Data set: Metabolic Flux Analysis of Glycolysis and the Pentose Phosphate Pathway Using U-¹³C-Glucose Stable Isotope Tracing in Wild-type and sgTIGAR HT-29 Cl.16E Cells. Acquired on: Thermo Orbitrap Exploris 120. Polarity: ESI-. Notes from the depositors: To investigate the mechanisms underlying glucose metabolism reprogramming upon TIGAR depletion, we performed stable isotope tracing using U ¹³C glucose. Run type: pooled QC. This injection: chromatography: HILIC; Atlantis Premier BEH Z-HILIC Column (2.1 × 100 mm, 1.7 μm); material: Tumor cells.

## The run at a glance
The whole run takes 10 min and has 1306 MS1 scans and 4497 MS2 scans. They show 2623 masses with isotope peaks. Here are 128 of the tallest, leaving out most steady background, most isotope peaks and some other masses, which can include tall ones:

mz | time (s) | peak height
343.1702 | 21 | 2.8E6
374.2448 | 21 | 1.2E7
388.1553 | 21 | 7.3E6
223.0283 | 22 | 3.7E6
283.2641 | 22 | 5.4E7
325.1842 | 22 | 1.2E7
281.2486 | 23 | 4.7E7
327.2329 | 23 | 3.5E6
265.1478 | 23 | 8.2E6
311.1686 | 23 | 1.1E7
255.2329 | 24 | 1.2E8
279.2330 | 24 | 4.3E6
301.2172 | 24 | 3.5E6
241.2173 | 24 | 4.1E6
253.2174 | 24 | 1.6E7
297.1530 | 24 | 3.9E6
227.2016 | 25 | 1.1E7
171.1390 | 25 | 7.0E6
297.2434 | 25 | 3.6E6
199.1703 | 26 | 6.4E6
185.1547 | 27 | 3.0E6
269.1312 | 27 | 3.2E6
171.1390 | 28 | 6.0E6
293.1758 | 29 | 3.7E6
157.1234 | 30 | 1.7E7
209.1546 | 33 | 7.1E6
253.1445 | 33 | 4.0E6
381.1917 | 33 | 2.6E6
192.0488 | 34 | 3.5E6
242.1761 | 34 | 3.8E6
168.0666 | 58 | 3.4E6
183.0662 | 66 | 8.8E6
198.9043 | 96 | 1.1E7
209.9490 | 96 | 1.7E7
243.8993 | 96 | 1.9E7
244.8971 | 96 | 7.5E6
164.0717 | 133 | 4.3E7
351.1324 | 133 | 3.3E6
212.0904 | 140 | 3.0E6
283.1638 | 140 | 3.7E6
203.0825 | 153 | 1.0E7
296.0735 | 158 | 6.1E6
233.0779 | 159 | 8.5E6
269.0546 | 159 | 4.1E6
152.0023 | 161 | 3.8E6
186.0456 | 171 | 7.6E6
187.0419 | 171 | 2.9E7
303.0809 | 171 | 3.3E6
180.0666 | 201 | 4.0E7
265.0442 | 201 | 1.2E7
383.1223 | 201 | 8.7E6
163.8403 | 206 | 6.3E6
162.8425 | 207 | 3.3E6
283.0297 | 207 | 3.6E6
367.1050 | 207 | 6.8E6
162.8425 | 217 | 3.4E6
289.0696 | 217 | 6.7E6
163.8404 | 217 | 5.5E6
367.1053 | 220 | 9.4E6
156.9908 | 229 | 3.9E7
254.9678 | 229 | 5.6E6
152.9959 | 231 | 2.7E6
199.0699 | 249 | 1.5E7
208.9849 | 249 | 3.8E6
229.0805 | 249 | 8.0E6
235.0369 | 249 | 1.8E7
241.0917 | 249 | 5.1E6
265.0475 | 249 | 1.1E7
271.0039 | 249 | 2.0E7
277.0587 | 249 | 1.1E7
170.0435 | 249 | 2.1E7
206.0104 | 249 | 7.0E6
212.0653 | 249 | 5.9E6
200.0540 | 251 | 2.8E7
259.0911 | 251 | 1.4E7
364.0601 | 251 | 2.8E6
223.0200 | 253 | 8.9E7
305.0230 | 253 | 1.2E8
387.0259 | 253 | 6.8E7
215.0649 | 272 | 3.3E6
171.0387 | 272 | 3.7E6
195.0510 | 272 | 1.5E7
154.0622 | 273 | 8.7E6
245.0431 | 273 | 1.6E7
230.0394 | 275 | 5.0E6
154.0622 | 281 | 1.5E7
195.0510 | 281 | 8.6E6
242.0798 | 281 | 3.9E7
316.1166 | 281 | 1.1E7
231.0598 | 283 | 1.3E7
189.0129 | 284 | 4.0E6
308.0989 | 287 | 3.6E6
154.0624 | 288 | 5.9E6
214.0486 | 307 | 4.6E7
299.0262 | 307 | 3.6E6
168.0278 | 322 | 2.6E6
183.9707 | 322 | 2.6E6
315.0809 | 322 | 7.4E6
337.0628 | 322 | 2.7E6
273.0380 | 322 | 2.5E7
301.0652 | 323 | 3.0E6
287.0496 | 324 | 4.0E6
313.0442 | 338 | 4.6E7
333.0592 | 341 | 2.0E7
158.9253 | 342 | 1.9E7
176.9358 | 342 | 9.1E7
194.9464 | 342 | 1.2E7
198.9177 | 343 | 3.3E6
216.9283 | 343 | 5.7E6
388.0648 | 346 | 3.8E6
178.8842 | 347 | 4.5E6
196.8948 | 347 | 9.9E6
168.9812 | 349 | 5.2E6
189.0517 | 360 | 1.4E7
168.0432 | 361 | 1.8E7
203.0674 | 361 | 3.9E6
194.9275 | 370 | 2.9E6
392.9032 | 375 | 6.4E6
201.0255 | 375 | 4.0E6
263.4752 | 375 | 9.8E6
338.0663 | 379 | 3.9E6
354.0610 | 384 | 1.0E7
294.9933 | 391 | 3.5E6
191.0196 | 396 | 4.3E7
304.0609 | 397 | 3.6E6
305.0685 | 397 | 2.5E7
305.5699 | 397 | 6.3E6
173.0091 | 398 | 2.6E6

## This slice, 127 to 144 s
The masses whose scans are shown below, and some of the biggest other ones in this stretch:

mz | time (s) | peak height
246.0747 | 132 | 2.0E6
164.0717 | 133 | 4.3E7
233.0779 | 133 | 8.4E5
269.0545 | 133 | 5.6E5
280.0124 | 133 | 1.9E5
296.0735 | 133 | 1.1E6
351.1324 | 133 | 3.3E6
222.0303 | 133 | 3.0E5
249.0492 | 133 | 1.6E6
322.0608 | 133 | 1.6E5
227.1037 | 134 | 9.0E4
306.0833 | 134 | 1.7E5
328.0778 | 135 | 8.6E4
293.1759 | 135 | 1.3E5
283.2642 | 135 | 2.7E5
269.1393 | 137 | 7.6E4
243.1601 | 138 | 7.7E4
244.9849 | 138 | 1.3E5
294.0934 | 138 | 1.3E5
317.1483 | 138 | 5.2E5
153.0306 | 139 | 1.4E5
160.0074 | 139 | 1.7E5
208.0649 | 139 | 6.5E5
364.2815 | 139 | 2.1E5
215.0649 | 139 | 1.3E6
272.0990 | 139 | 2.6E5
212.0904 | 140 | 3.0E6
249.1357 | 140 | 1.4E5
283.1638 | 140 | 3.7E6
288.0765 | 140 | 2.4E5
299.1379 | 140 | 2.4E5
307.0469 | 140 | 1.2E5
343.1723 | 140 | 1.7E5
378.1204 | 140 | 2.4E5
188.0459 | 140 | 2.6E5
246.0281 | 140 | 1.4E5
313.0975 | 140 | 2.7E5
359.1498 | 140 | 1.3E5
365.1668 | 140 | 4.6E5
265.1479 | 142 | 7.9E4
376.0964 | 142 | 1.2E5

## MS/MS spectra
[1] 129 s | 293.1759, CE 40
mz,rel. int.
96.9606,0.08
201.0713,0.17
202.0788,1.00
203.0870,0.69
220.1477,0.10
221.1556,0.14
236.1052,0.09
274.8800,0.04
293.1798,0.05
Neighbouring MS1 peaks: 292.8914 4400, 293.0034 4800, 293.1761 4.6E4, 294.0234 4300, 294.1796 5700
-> Tentative composition C17H25O4-. Much of the strong signal is not assigned to this ion.

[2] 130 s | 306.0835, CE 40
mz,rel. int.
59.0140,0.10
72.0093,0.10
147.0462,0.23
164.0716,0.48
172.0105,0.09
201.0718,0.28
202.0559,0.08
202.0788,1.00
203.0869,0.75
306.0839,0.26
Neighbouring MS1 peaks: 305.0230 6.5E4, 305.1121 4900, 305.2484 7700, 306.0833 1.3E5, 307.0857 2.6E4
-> Low-mass fragments fit 72.0093 C2H2NO2-, 59.0140 C2H3O2-. No formula scored well. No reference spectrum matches.

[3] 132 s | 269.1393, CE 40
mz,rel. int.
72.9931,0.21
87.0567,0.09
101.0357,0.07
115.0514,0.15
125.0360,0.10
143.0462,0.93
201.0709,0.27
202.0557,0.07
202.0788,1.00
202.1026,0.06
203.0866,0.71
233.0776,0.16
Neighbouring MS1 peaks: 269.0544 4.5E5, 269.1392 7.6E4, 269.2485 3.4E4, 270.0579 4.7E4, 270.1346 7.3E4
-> Low-mass fragments fit 87.0567 C3H7N2O-, 72.9931 C2HO3-. No formula scored well. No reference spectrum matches. The spectrum may be mixed.

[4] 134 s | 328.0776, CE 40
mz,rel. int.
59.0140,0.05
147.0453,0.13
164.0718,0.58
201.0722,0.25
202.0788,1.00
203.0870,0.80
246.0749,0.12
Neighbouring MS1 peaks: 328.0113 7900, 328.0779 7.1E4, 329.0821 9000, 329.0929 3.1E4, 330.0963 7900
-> Low-mass fragments fit 59.0140 C2H3O2-. Tentative formulas, best first: C14H19NO4PS-, score 0.08. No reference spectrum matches.

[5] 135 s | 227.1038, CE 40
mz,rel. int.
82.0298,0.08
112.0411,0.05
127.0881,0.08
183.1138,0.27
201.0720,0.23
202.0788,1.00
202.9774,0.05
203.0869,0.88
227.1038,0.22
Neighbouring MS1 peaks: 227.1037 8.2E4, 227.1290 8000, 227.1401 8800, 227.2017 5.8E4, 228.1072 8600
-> Precursor loses CO2 to 183.1138. Low-mass fragments fit 127.0881 C6H11N2O-, 82.0298 C4H4NO-. No formula scored well. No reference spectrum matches.

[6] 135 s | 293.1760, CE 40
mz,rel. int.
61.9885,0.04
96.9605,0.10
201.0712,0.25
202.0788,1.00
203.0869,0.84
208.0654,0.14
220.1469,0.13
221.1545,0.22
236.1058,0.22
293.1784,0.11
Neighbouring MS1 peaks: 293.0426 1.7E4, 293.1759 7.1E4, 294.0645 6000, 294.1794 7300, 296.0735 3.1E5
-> Tentative composition C17H25O4-. Much of the strong signal is not assigned to this ion.

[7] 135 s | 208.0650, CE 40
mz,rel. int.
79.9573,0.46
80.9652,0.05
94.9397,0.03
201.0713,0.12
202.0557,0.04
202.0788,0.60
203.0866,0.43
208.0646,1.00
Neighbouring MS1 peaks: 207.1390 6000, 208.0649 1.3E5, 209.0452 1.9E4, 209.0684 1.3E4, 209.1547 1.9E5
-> Composition C7H14NO4S-; not identified further.

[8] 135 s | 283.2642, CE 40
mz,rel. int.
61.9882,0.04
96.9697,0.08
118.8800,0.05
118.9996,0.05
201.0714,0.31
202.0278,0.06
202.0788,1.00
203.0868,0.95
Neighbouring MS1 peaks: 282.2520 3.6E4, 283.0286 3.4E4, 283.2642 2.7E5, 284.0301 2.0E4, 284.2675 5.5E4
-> Composition C18H35O2-; not identified further. Much of the strong signal is not assigned to this ion.

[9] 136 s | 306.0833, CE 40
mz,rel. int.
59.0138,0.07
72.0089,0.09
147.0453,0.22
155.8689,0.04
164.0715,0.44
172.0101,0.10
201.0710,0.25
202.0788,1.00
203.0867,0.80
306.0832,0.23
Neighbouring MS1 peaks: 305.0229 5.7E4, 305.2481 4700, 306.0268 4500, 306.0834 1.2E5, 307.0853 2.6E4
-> Low-mass fragments fit 72.0089 C2H2NO2-, 59.0138 C2H3O2-. No formula scored well. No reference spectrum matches.

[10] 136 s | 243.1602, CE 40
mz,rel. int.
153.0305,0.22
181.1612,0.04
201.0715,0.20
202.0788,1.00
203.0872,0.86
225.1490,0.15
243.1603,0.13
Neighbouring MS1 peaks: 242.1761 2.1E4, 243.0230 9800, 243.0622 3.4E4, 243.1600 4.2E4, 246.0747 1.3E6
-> Tentative composition C13H23O4-. Much of the strong signal is not assigned to this ion. The spectrum may be mixed.

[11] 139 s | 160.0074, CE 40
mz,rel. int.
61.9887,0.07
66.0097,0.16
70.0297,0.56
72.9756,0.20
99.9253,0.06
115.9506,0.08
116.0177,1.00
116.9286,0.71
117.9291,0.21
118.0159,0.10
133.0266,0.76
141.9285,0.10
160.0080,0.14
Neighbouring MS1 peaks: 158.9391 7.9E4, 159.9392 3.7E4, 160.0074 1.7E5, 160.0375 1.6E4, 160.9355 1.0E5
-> Tentative composition C5H6NO3S-.

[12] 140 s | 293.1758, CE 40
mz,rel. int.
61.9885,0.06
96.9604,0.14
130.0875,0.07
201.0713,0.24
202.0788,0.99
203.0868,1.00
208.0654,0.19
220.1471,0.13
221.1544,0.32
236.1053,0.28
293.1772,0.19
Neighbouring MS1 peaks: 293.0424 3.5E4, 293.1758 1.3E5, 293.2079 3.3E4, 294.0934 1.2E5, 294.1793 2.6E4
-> Tentative composition C17H25O4-. Much of the strong signal is not assigned to this ion.

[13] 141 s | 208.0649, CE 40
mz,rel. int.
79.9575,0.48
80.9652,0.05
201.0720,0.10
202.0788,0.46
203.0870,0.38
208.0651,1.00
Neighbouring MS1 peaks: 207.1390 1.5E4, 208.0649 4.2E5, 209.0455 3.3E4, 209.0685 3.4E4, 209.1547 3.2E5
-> 3[N-Morpholino]propane sulfonic acid, O=S(=O)(O)CCCN1CCOCC1; C7H15NO4S, [M-H]-. No standard was run.

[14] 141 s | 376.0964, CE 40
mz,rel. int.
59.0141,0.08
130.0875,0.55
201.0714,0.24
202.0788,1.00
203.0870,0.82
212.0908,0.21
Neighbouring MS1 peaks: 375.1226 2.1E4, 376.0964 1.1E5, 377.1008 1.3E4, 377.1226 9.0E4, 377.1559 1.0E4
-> Low-mass fragments fit 130.0875 C6H12NO2-, 59.0141 C2H3O2-. No formula scored well. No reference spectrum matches.

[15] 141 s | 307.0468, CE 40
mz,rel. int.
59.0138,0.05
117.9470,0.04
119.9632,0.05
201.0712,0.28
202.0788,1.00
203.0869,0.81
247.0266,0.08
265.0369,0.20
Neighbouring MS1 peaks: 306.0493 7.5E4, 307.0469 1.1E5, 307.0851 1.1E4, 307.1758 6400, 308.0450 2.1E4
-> Precursor loses C2H2O to 265.0369. Low-mass fragments fit 59.0138 C2H3O2-. No formula scored well. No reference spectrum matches.

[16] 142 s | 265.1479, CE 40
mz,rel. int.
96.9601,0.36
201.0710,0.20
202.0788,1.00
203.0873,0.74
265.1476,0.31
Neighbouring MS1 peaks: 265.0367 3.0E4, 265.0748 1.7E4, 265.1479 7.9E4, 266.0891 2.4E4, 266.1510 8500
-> Composition C12H25O4S-; not identified further. Much of the strong signal is not assigned to this ion.

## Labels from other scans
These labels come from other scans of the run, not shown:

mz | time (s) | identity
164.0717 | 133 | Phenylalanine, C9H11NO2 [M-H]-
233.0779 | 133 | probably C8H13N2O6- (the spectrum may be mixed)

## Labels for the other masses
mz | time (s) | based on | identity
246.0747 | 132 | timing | probably [M-H+CH3COONa]- of the molecule that gives 164.0717 (Phenylalanine)
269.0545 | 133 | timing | probably [M+Cl]- of the molecule that gives 233.0779 (C8H14N2O6)
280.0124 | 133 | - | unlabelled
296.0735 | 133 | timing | probably [M+NO3]- of the molecule that gives 233.0779 (C8H14N2O6)
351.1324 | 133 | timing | probably [2M+Na-2H]- of the molecule that gives 164.0717 (Phenylalanine)
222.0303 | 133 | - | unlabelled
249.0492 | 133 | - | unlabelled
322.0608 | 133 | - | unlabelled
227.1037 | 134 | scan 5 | unlabelled
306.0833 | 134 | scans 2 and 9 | unlabelled
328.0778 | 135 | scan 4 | unlabelled
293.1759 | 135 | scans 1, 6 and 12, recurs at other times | tentatively C17H25O4- (the spectrum may be mixed) (perhaps background, or a peak's tail)
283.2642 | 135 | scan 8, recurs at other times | probably C18H35O2- (the spectrum may be mixed) (perhaps background, or a peak's tail)
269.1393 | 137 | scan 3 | unlabelled
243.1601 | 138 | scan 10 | tentatively C13H23O4- (the spectrum may be mixed)
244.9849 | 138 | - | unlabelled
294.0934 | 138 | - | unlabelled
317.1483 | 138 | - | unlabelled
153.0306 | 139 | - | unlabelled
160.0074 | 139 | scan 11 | tentatively C5H6NO3S-
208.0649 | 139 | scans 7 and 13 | likely 3[N-Morpholino]propane sulfonic acid, C7H15NO4S [M-H]-, usually a lab contaminant
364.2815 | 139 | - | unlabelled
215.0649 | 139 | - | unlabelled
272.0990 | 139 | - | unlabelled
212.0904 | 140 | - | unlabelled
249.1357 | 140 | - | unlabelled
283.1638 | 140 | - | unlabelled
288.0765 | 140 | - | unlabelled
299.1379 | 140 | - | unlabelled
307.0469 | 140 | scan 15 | unlabelled
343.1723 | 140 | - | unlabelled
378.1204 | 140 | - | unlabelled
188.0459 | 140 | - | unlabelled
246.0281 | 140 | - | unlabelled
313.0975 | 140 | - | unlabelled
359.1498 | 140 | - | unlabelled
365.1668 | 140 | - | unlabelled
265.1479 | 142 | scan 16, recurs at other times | probably C12H25O4S- (the spectrum may be mixed) (perhaps background, or a peak's tail)
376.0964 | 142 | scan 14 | unlabelled

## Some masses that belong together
- At 133 s, 3 masses probably come from one molecule, Phenylalanine (C9H11NO2): 164.0717 [M-H]-, 246.0747 [M-H+CH3COONa]- and 351.1324 [2M+Na-2H]-.
- At 133 s, 3 masses probably come from one molecule, C8H14N2O6: 233.0779 [M-H]-, 269.0545 [M+Cl]- and 296.0735 [M+NO3]-.